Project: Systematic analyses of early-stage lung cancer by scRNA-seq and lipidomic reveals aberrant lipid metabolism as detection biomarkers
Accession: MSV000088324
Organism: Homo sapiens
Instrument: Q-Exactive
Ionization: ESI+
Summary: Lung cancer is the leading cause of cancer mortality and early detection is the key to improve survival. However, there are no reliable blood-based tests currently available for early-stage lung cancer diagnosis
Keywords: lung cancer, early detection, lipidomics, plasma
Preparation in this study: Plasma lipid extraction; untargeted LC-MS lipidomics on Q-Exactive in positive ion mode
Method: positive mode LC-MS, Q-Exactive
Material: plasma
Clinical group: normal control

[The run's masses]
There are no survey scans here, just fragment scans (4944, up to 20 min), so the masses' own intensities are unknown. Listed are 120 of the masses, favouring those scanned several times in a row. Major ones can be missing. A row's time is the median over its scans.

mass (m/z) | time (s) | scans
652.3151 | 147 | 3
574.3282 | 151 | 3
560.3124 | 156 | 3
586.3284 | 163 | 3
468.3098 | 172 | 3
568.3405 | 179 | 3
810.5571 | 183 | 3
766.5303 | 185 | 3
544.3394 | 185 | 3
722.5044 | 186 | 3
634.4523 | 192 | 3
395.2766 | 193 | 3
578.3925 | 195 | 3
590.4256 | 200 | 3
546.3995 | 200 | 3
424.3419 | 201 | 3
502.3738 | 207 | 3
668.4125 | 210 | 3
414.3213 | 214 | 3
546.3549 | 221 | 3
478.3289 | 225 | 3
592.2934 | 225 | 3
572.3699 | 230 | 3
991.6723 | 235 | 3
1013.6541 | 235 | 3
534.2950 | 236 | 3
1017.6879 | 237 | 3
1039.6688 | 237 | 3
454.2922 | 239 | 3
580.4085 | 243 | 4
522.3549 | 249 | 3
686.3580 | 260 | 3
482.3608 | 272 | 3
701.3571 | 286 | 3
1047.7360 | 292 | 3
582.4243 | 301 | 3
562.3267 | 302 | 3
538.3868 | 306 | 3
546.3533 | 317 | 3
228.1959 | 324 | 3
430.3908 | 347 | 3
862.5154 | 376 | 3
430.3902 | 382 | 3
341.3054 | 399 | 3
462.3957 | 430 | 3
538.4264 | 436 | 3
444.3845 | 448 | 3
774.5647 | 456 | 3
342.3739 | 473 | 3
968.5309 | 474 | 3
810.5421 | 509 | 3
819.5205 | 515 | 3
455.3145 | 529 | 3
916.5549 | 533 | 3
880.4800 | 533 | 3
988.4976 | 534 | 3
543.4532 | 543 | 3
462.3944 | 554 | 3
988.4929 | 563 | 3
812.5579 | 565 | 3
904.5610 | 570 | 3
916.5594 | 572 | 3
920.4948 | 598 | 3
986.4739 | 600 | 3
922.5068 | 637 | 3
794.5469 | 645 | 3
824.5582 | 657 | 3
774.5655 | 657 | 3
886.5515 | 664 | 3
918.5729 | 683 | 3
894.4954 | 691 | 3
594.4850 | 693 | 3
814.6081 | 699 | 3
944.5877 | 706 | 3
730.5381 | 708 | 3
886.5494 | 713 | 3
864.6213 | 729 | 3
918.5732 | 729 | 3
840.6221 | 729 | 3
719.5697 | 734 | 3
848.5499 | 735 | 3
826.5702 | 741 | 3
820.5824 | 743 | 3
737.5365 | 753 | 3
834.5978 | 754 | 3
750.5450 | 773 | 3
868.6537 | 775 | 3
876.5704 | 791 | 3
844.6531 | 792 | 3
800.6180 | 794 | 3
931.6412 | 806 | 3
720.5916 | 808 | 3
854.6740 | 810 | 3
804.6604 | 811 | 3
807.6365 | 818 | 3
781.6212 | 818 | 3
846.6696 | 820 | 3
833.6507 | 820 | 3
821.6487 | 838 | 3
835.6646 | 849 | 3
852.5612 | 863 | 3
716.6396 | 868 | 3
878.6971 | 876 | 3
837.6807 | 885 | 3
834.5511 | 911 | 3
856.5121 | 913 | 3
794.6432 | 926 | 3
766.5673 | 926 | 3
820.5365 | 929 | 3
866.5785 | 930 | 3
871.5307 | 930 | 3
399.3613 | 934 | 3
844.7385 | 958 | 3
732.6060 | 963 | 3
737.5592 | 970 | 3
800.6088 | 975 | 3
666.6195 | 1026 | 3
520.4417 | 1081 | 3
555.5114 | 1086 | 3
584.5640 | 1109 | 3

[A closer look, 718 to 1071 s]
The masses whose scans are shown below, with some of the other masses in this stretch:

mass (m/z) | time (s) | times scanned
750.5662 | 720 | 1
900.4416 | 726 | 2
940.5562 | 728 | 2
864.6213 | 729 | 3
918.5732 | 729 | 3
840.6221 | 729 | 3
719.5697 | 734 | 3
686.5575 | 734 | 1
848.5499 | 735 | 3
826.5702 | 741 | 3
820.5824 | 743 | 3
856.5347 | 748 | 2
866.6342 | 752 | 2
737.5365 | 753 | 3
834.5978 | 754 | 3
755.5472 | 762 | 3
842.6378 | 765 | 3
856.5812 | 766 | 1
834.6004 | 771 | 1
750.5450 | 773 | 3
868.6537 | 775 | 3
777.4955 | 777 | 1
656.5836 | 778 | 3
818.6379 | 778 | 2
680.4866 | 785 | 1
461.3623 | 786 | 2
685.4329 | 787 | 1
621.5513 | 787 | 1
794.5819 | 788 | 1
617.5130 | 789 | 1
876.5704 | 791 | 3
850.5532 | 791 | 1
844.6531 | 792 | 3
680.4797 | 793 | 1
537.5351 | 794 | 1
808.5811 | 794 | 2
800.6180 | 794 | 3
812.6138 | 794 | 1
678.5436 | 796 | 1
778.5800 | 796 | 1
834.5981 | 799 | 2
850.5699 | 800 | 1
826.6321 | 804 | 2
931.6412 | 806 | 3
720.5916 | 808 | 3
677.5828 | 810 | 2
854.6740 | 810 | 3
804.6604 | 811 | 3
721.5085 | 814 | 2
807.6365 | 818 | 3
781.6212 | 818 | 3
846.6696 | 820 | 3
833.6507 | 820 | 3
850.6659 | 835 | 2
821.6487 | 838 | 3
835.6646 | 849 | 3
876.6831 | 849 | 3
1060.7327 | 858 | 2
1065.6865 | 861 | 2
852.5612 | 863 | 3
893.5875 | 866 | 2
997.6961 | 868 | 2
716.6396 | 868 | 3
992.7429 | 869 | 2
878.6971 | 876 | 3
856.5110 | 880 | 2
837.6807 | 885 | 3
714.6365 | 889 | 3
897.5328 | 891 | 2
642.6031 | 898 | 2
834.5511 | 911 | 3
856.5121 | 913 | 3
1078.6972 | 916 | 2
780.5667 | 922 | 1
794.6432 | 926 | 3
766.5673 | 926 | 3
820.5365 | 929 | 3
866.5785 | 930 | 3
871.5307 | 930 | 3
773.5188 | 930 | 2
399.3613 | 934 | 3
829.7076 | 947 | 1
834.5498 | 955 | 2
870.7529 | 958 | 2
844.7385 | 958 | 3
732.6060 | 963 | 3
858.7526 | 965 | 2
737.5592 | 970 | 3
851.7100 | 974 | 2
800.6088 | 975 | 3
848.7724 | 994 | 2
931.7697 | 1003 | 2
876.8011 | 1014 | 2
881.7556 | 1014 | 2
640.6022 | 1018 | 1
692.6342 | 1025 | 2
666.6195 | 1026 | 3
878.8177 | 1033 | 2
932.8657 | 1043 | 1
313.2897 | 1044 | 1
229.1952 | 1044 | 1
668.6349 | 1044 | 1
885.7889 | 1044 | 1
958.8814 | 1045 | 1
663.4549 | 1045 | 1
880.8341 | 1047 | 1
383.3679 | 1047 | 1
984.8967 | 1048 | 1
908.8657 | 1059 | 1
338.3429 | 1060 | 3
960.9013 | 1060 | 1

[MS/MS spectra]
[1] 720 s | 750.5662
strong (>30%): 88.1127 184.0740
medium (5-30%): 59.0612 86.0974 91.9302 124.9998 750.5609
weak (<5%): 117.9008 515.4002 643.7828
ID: Fragments with one fitting formula: 88.1127 C5H14N+, 86.0974 C5H12N+, 59.0612 C2H7N2+.

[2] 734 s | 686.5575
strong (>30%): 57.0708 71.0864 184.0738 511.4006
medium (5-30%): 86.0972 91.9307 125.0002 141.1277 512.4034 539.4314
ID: Fragments with one fitting formula: 86.0972 C5H12N+, 71.0864 C5H11+, 57.0708 C4H9+.

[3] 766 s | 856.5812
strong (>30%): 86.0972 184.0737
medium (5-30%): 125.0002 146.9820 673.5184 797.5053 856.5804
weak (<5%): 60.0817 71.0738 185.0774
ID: Ion formula probably C48H84NNaO8P+. This ion alone may not settle the call. (p = 0.77).
Peaks:
- 856.5804: C48H84NNaO8P+ precursor
- 146.9820: C2H5NaO4P+
- 86.0972: C5H12N+
- 60.0817: C3H10N+

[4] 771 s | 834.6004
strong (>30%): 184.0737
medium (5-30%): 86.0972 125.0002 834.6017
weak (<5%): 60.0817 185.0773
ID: phosphatidylcholine; PC 40:6; C48H84NO8P; [M+H]+.
Peaks:
- 834.6017: C48H85NO8P+ precursor
- 125.0002: C2H6O4P+
- 86.0972: C5H12N+

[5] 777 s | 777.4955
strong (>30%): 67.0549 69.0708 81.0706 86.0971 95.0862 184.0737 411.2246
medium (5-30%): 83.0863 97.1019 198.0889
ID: Fragments with one fitting formula: 97.1019 C7H13+, 95.0862 C7H11+, 86.0971 C5H12N+, 83.0863 C6H11+, 81.0706 C6H9+, 69.0708 C5H9+, 67.0549 C5H7+.

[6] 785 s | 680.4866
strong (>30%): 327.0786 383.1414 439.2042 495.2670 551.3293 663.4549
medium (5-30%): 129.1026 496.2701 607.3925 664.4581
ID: Ion formula probably C42H67NO4P+. This scan alone may not settle the call. (p = 0.70).
Peaks:
- 663.4549: C42H64O4P+ (loss of NH3)
- 607.3925: C38H56O4P+ (loss of C4H11N)
- 551.3293: C34H48O4P+
- 495.2670: C30H40O4P+
- 439.2042: C26H32O4P+
- 383.1414: C22H24O4P+
- 327.0786: C18H16O4P+

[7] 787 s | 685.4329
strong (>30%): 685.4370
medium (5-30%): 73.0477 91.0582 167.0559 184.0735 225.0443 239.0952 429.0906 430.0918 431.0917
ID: Likely siloxane background ion. (p = 0.95)

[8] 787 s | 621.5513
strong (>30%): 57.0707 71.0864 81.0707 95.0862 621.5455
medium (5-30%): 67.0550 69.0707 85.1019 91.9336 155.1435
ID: Ion formula probably C39H73O5+.
Peaks:
- 621.5455: C39H73O5+ precursor
- 155.1435: C10H19O+
- 95.0862: C7H11+
- 85.1019: C6H13+
- 81.0707: C6H9+
- 71.0864: C5H11+
- 69.0707: C5H9+
- 67.0550: C5H7+
- 57.0707: C4H9+

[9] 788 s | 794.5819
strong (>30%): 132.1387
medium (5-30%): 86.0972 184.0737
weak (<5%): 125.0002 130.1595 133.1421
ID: Fragments with one fitting formula: 132.1387 C7H18NO+, 86.0972 C5H12N+.

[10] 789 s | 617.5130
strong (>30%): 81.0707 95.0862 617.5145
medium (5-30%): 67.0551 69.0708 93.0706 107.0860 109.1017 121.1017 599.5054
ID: Ion formula probably C39H69O5+. (p = 0.70).
Peaks:
- 617.5145: C39H69O5+ precursor
- 599.5054: C39H67O4+ (loss of H2O)
- 121.1017: C9H13+
- 109.1017: C8H13+
- 107.0860: C8H11+
- 95.0862: C7H11+
- 93.0706: C7H9+
- 81.0707: C6H9+
- 69.0708: C5H9+
- 67.0551: C5H7+

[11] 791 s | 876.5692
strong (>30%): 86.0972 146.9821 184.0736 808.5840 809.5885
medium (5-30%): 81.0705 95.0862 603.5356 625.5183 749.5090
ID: Fragments with one fitting formula: 95.0862 C7H11+, 86.0972 C5H12N+, 81.0705 C6H9+.

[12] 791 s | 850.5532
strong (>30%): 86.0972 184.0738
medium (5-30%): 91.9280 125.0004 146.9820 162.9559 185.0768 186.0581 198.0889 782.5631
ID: Fragments with one fitting formula: 86.0972 C5H12N+.

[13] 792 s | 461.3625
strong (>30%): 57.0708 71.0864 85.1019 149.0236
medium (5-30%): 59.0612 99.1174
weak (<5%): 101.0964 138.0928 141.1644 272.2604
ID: Tentatively CC(C)CCCCCCCCOC(=O)c1ccccc1C(=O)OCCCCCCCC(C)C or a related isomer (C29H48O4, [M+H]+). (p = 0.51). Class: Benzene and substituted derivatives.
Structure candidates for C29H48O4 [M+H]+, most likely first:
- 0.11 CC(C)CCCCCCCCOC(=O)c1ccccc1C(=O)OCCCCCCCC(C)C
- 0.08 1-O-decyl 2-O-undecyl benzene-1,2-dicarboxylate, CCCCCCCCCCCOC(=O)c1ccccc1C(=O)OCCCCCCCCCC
- 0.05 CC(C)CCCCCCCCCCOC(=O)c1ccccc1C(=O)OCCCCCC(C)C
- 0.04 1-O-decyl 2-O-(9-methyldecyl) benzene-1,2-dicarboxylate, CCCCCCCCCCOC(=O)c1ccccc1C(=O)OCCCCCCCCC(C)C
- 0.03 2-O-(8-methylnonyl) 1-O-undecyl benzene-1,2-dicarboxylate, CCCCCCCCCCCOC(=O)c1ccccc1C(=O)OCCCCCCCC(C)C
- 0.69 not listed
Peaks:
- 149.0236: C8H5O3+
- 99.1174: C7H15+
- 85.1019: C6H13+
- 71.0864: C5H11+
- 57.0708: C4H9+

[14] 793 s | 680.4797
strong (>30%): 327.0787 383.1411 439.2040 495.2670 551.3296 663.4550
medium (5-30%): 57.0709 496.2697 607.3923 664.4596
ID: [M+NH4]+ of C42H63O4P, probably Tris(2,4-di-tert-butylphenyl)phosphate, CC(C)(C)c1ccc(OP(=O)(Oc2ccc(C(C)(C)C)cc2C(C)(C)C)Oc2ccc(C(C)(C)C)cc2C(C)(C)C)c(C(C)(C)C)c1. (p = 0.85).
Structure candidates for C42H63O4P [M+NH4]+, most likely first:
- 0.85 Tris(2,4-di-tert-butylphenyl)phosphate, CC(C)(C)c1ccc(OP(=O)(Oc2ccc(C(C)(C)C)cc2C(C)(C)C)Oc2ccc(C(C)(C)C)cc2C(C)(C)C)c(C(C)(C)C)c1
- 0.15 not listed
Peaks:
- 663.4550: C42H64O4P+ (loss of NH3)
- 607.3923: C38H56O4P+ (loss of C4H11N)
- 551.3296: C34H48O4P+
- 495.2670: C30H40O4P+
- 439.2040: C26H32O4P+
- 383.1411: C22H24O4P+
- 327.0787: C18H16O4P+
- 57.0709: C4H9+

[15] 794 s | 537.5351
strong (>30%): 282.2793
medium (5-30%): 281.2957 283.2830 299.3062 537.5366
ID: Tentatively N-[2-(hexadecanoylamino)ethyl]hexadecanamide, CCCCCCCCCCCCCCCC(=O)NCCNC(=O)CCCCCCCCCCCCCCC or a related isomer (C34H68N2O2, [M+H]+). (p = 0.68). Class: Fatty Acyls.
Peaks:
- 537.5366: C34H69N2O2+ precursor
- 299.3062: C18H39N2O+
- 282.2793: C18H36NO+
- 281.2957: C18H37N2+

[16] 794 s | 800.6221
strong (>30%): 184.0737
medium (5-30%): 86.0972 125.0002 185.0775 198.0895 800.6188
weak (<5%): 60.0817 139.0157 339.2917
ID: Ion formula probably C45H87NO8P+.
Peaks:
- 800.6188: C45H87NO8P+ precursor
- 198.0895: C6H17NO4P+
- 125.0002: C2H6O4P+
- 86.0972: C5H12N+

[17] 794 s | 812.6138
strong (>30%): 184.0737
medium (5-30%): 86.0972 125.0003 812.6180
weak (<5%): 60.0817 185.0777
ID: Fragments are those of a phosphatidylcholine. Mass fits PC 38:3, C46H86NO8P, as [M+H]+.
Peaks:
- 812.6180: C46H87NO8P+ precursor
- 125.0003: C2H6O4P+
- 86.0972: C5H12N+

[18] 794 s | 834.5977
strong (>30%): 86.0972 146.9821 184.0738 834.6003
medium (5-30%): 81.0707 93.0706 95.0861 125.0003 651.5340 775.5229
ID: Appears at about the same time as scan 17, and the two masses fit one molecule, C46H86NO8P, as [M+H]+ there and [M+Na]+ here. That would make the ion C46H86NNaO8P+.
Peaks:
- 834.6003: C46H86NNaO8P+ precursor
- 775.5229: C43H77NaO8P+ (loss of C3H9N)
- 146.9821: C2H5NaO4P+
- 95.0861: C7H11+
- 93.0706: C7H9+
- 86.0972: C5H12N+
- 81.0707: C6H9+

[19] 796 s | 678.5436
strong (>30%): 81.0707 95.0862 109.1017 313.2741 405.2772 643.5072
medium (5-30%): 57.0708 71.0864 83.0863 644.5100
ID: Mass differences fit H2O + NH3 to 643.5072. Fragments with one fitting formula: 109.1017 C8H13+, 95.0862 C7H11+, 83.0863 C6H11+, 81.0707 C6H9+, 71.0864 C5H11+, 57.0708 C4H9+. Tentative formulas, best first: C37H77NO7P+ 0.50.

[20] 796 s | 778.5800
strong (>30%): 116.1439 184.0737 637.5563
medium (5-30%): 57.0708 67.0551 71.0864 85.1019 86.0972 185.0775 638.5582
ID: Ion formula probably C45H81NO7P+. This scan alone may not settle the call. (p = 0.66).
Peaks:
- 116.1439: C7H18N+
- 86.0972: C5H12N+
- 85.1019: C6H13+
- 71.0864: C5H11+
- 67.0551: C5H7+
- 57.0708: C4H9+

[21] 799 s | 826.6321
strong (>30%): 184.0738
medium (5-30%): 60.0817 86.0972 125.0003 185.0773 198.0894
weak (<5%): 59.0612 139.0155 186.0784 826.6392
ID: Ion formula probably C47H89NO8P+. (p = 0.87).
Peaks:
- 826.6392: C47H89NO8P+ precursor
- 198.0894: C6H17NO4P+
- 139.0155: C3H8O4P+
- 125.0003: C2H6O4P+
- 86.0972: C5H12N+
- 60.0817: C3H10N+

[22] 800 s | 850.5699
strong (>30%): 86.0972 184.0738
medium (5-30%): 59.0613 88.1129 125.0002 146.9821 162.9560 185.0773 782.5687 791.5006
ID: Tentatively the lipid PC 38:3 (C46H86NO8P, [M+K]+). This ion alone may not settle the call. (p = 0.54).
Peaks:
- 791.5006: C43H77KO8P+ (loss of C3H9N)
- 162.9560: C2H5KO4P+
- 88.1129: C5H14N+
- 86.0972: C5H12N+

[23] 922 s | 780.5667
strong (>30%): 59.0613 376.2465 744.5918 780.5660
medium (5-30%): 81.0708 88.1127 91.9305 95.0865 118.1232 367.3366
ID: Mass differences fit HCl to 744.5918. Fragments with one fitting formula: 118.1232 C6H16NO+, 95.0865 C7H11+, 88.1127 C5H14N+, 81.0708 C6H9+, 59.0613 C2H7N2+.

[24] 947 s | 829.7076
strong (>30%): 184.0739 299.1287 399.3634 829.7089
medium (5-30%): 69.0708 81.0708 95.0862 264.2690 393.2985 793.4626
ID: Fragments with one fitting formula: 95.0862 C7H11+, 81.0708 C6H9+, 69.0708 C5H9+.

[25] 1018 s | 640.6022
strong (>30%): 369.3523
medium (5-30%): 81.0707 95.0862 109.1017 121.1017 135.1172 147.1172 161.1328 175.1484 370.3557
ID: Level 3: CE 16:1 | C43H74O2 | [M+NH4]+.
Peaks:
- 369.3523: C27H45+
- 175.1484: C13H19+
- 161.1328: C12H17+
- 147.1172: C11H15+
- 135.1172: C10H15+
- 121.1017: C9H13+
- 109.1017: C8H13+
- 95.0862: C7H11+
- 81.0707: C6H9+

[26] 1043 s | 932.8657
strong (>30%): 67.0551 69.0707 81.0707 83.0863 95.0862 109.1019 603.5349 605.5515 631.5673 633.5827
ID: [M+NH4]+ of TG 56:2, C59H110O6 (rule-based lipid annotation).
Peaks:
- 633.5827: C41H77O4+
- 631.5673: C41H75O4+
- 605.5515: C39H73O4+
- 603.5349: C39H71O4+
- 109.1019: C8H13+
- 95.0862: C7H11+
- 83.0863: C6H11+
- 81.0707: C6H9+
- 69.0707: C5H9+
- 67.0551: C5H7+

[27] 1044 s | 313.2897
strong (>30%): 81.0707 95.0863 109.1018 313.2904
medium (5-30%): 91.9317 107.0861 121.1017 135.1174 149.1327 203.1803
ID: Composition C23H37+; not identified further. (p = 0.90).
Peaks:
- 313.2904: C23H37+ precursor
- 203.1803: C15H23+
- 149.1327: C11H17+
- 135.1174: C10H15+
- 121.1017: C9H13+
- 109.1018: C8H13+
- 107.0861: C8H11+
- 95.0863: C7H11+
- 81.0707: C6H9+

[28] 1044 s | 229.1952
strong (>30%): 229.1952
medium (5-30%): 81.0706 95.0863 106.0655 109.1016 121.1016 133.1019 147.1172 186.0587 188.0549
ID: Composition C17H25+; not identified further. (p = 0.99).
Peaks:
- 229.1952: C17H25+ precursor
- 147.1172: C11H15+ (loss of C6H10)
- 133.1019: C10H13+ (loss of C7H12)
- 121.1016: C9H13+
- 109.1016: C8H13+
- 95.0863: C7H11+
- 81.0706: C6H9+

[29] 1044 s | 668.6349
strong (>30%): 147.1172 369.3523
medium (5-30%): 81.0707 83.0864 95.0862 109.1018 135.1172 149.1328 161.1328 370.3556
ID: cholesteryl ester; CE 18:1; C45H78O2; [M+NH4]+.
Peaks:
- 369.3523: C27H45+
- 161.1328: C12H17+
- 149.1328: C11H17+
- 147.1172: C11H15+
- 135.1172: C10H15+
- 109.1018: C8H13+
- 95.0862: C7H11+
- 83.0864: C6H11+
- 81.0707: C6H9+

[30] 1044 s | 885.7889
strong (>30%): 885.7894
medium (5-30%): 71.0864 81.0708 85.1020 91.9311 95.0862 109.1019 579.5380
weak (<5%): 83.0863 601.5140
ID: C55H106NaO6+; most likely C55H106O6 as [M+Na]+. No structure assigned. (p = 0.93).
Peaks:
- 885.7894: C55H106NaO6+ precursor
- 109.1019: C8H13+
- 95.0862: C7H11+
- 85.1020: C6H13+
- 83.0863: C6H11+
- 81.0708: C6H9+
- 71.0864: C5H11+

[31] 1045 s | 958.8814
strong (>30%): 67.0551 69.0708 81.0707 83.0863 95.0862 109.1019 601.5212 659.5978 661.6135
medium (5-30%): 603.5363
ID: Composition C61H116NO6+; not identified further. (p = 0.99).
Peaks:
- 661.6135: C43H81O4+
- 659.5978: C43H79O4+
- 603.5363: C39H71O4+
- 601.5212: C39H69O4+
- 109.1019: C8H13+
- 95.0862: C7H11+
- 83.0863: C6H11+
- 81.0707: C6H9+
- 69.0708: C5H9+
- 67.0551: C5H7+

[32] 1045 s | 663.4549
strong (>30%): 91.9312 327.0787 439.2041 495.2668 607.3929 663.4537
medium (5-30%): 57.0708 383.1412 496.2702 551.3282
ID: [M+H]+ of C42H63O4P. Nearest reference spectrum Tris(2,4-di-tert-butylphenyl)phosphate, CC(C)(C)c1ccc(OP(=O)(Oc2ccc(C(C)(C)C)cc2C(C)(C)C)Oc2ccc(C(C)(C)C)cc2C(C)(C)C)c(C(C)(C)C)c1; the fit is partial, so an isomer is as likely.
Peaks:
- 663.4537: C42H64O4P+ precursor
- 607.3929: C38H56O4P+ (loss of C4H8)
- 551.3282: C34H48O4P+
- 495.2668: C30H40O4P+
- 439.2041: C26H32O4P+
- 383.1412: C22H24O4P+
- 327.0787: C18H16O4P+

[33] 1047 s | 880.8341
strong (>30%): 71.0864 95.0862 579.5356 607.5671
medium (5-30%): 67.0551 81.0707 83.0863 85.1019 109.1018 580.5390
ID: Appears at about the same time as scan 30, and together they fit one molecule, C55H106O6, as [M+Na]+ there and [M+NH4]+ here. triacylglycerol; TG 52:0; C55H106O6; [M+NH4]+.
Peaks:
- 607.5671: C39H75O4+
- 579.5356: C37H71O4+
- 109.1018: C8H13+
- 95.0862: C7H11+
- 85.1019: C6H13+
- 83.0863: C6H11+
- 81.0707: C6H9+
- 71.0864: C5H11+
- 67.0551: C5H7+

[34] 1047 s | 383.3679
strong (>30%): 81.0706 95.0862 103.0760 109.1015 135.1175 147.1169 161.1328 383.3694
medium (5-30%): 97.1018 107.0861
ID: Composition C28H47+; not identified further. (p = 1.00). Class: Steroids and steroid derivatives.
Structure candidates, most likely first:
- 0.26 Campesterol, CC(C)C(C)CCC(C)C1CCC2C3CC=C4CC(O)CCC4(C)C3CCC12C as [M+H-H2O]+
- 0.04 6alpha-hydroxycampestanol, CC(C)C(C)CCC(C)C1CCC2C3CC(O)C4CC(O)CCC4(C)C3CCC12C as [M+H-2H2O]+
- 0.70 not listed
Peaks:
- 383.3694: C28H47+ precursor
- 161.1328: C12H17+
- 147.1169: C11H15+
- 135.1175: C10H15+
- 109.1015: C8H13+
- 107.0861: C8H11+
- 97.1018: C7H13+
- 95.0862: C7H11+
- 81.0706: C6H9+

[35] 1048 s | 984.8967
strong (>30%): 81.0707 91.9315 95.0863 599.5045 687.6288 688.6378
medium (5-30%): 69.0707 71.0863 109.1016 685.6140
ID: Composition C63H118NO6+; not identified further. (p = 1.00). Class: Glycerolipids.
Peaks:
- 687.6288: C45H83O4+
- 685.6140: C45H81O4+
- 599.5045: C39H67O4+
- 109.1016: C8H13+
- 95.0863: C7H11+
- 81.0707: C6H9+
- 71.0863: C5H11+
- 69.0707: C5H9+

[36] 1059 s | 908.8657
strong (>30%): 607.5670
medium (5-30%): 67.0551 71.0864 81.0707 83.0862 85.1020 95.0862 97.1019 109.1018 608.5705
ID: Lipid: TG 54:0 (C57H110O6, [M+NH4]+).
Peaks:
- 607.5670: C39H75O4+
- 109.1018: C8H13+
- 97.1019: C7H13+
- 95.0862: C7H11+
- 85.1020: C6H13+
- 83.0862: C6H11+
- 81.0707: C6H9+
- 71.0864: C5H11+
- 67.0551: C5H7+

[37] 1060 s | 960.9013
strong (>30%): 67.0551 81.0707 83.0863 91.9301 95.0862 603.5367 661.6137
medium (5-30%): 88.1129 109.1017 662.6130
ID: Composition C61H118NO6+; not identified further. (p = 0.96). Class: Glycerolipids.
Peaks:
- 662.6130: C42H80NO4+
- 661.6137: C43H81O4+
- 603.5367: C39H71O4+
- 109.1017: C8H13+
- 95.0862: C7H11+
- 83.0863: C6H11+
- 81.0707: C6H9+
- 67.0551: C5H7+

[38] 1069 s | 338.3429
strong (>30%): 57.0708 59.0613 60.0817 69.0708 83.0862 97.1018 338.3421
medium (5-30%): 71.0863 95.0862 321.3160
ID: C22H44NO+; most likely C22H43NO as [M+H]+. No structure assigned. (p = 0.81).
Peaks:
- 338.3421: C22H44NO+ precursor
- 321.3160: C22H41O+ (loss of NH3)
- 97.1018: C7H13+
- 95.0862: C7H11+
- 83.0862: C6H11+
- 71.0863: C5H11+
- 69.0708: C5H9+
- 60.0817: C3H10N+
- 57.0708: C4H9+

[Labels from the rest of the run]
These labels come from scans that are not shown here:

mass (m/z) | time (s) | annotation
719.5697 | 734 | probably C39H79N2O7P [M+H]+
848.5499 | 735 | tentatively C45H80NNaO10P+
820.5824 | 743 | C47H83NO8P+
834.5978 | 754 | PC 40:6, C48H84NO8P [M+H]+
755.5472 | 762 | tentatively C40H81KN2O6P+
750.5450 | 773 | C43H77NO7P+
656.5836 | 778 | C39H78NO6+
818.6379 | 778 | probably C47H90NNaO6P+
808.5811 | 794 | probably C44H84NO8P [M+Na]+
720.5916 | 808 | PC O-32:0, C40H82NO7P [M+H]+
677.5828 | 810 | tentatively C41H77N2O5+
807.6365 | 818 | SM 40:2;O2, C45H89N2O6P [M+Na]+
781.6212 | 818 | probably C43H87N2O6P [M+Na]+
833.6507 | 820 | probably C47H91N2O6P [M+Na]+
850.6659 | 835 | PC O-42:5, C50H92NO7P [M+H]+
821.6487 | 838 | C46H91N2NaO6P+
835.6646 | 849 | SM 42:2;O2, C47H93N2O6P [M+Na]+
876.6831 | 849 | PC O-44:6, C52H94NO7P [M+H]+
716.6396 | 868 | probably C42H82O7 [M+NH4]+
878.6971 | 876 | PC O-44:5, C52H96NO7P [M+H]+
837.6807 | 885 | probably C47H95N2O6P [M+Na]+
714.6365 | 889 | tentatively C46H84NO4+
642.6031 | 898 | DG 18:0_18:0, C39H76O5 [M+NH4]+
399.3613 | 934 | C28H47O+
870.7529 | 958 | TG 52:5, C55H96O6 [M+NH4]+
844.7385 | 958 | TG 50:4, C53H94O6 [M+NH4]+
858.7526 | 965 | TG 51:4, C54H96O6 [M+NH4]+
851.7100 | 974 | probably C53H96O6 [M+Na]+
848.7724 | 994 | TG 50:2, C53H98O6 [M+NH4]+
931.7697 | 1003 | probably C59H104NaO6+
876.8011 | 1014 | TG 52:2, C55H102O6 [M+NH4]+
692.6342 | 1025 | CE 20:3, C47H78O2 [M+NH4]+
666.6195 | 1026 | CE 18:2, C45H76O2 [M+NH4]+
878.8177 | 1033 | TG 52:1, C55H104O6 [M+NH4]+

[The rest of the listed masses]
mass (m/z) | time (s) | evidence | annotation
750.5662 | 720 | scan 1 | unknown
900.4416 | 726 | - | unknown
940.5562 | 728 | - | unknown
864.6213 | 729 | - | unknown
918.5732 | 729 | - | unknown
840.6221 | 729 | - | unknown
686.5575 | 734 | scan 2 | unknown
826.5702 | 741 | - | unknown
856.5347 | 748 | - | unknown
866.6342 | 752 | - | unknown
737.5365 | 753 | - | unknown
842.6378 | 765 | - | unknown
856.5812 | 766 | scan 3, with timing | probably [M+Na]+ of the molecule that gives 834.6004 (PC 40:6)
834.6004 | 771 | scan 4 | PC 40:6, C48H84NO8P [M+H]+
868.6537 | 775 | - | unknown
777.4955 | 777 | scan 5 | unknown
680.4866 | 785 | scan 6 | tentatively C42H67NO4P+
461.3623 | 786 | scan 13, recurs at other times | tentatively CC(C)CCCCCCCCOC(=O)c1ccccc1C(=O)OCCCCCCCC(C)C or an isomer, C29H48O4 [M+H]+, usually a lab contaminant (perhaps background, or a peak's tail)
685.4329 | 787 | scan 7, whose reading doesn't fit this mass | unknown
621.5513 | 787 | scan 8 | tentatively C39H73O5+
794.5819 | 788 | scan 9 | unknown
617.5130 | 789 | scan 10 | tentatively C39H69O5+
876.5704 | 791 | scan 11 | unknown
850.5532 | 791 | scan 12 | unknown
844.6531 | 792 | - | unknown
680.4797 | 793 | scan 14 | likely Tris(2,4-di-tert-butylphenyl)phosphate, C42H63O4P [M+NH4]+, usually a lab contaminant
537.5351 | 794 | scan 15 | tentatively N-[2-(hexadecanoylamino)ethyl]hexadecanamide or an isomer, C34H68N2O2 [M+H]+, usually a lab contaminant
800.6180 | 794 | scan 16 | tentatively C45H87NO8P+
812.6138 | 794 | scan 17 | PC 38:3, C46H86NO8P [M+H]+
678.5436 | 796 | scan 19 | unknown
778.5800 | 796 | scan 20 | tentatively C45H81NO7P+
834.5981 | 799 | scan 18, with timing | probably [M+Na]+ of the molecule that gives 812.6138 (PC 38:3)
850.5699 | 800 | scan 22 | tentatively PC 38:3, C46H86NO8P [M+K]+
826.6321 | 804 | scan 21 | tentatively C47H89NO8P+
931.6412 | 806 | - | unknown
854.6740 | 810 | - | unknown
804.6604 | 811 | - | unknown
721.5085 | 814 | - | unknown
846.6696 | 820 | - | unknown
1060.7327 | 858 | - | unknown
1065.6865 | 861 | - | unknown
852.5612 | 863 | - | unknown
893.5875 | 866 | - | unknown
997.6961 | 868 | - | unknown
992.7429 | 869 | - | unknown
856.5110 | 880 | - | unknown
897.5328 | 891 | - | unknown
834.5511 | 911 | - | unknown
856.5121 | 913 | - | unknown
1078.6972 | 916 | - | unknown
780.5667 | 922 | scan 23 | unknown
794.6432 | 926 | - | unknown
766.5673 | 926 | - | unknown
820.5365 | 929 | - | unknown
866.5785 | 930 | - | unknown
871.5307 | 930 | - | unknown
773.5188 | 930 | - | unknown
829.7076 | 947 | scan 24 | unknown
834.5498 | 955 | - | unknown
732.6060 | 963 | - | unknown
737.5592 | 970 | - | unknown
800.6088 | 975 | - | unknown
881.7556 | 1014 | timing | probably [M+Na]+ of the molecule that gives 876.8011 (TG 52:2)
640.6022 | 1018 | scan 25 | CE 16:1, C43H74O2 [M+NH4]+
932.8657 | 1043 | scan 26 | TG 56:2, C59H110O6 [M+NH4]+
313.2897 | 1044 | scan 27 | C23H37+
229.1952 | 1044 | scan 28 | C17H25+
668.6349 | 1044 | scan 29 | CE 18:1, C45H78O2 [M+NH4]+
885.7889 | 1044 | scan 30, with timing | probably [M+Na]+ of the molecule that gives 880.8341 (TG 52:0)
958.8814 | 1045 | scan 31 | C61H116NO6+
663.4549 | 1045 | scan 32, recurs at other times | tentatively Tris(2,4-di-tert-butylphenyl)phosphate or an isomer, C42H63O4P [M+H]+, usually a lab contaminant (perhaps background, or a peak's tail)
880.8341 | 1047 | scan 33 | TG 52:0, C55H106O6 [M+NH4]+
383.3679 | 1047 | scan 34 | C28H47+
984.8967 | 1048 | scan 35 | C63H118NO6+
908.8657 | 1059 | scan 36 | TG 54:0, C57H110O6 [M+NH4]+
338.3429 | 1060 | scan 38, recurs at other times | probably C22H43NO [M+H]+ (perhaps background, or a peak's tail)
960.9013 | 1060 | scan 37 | C61H118NO6+

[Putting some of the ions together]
- At 771 s, 2 masses probably come from one molecule, PC 40:6 (C48H84NO8P): 834.6004 [M+H]+ and 856.5812 [M+Na]+.
- At 794 s, 2 masses probably come from one molecule, PC 38:3 (C46H86NO8P): 812.6138 [M+H]+ and 834.5981 [M+Na]+.
- At 1014 s, 2 masses probably come from one molecule, TG 52:2 (C55H102O6): 876.8011 [M+NH4]+ and 881.7556 [M+Na]+.
- At 1047 s, 2 masses probably come from one molecule, TG 52:0 (C55H106O6): 880.8341 [M+NH4]+ and 885.7889 [M+Na]+.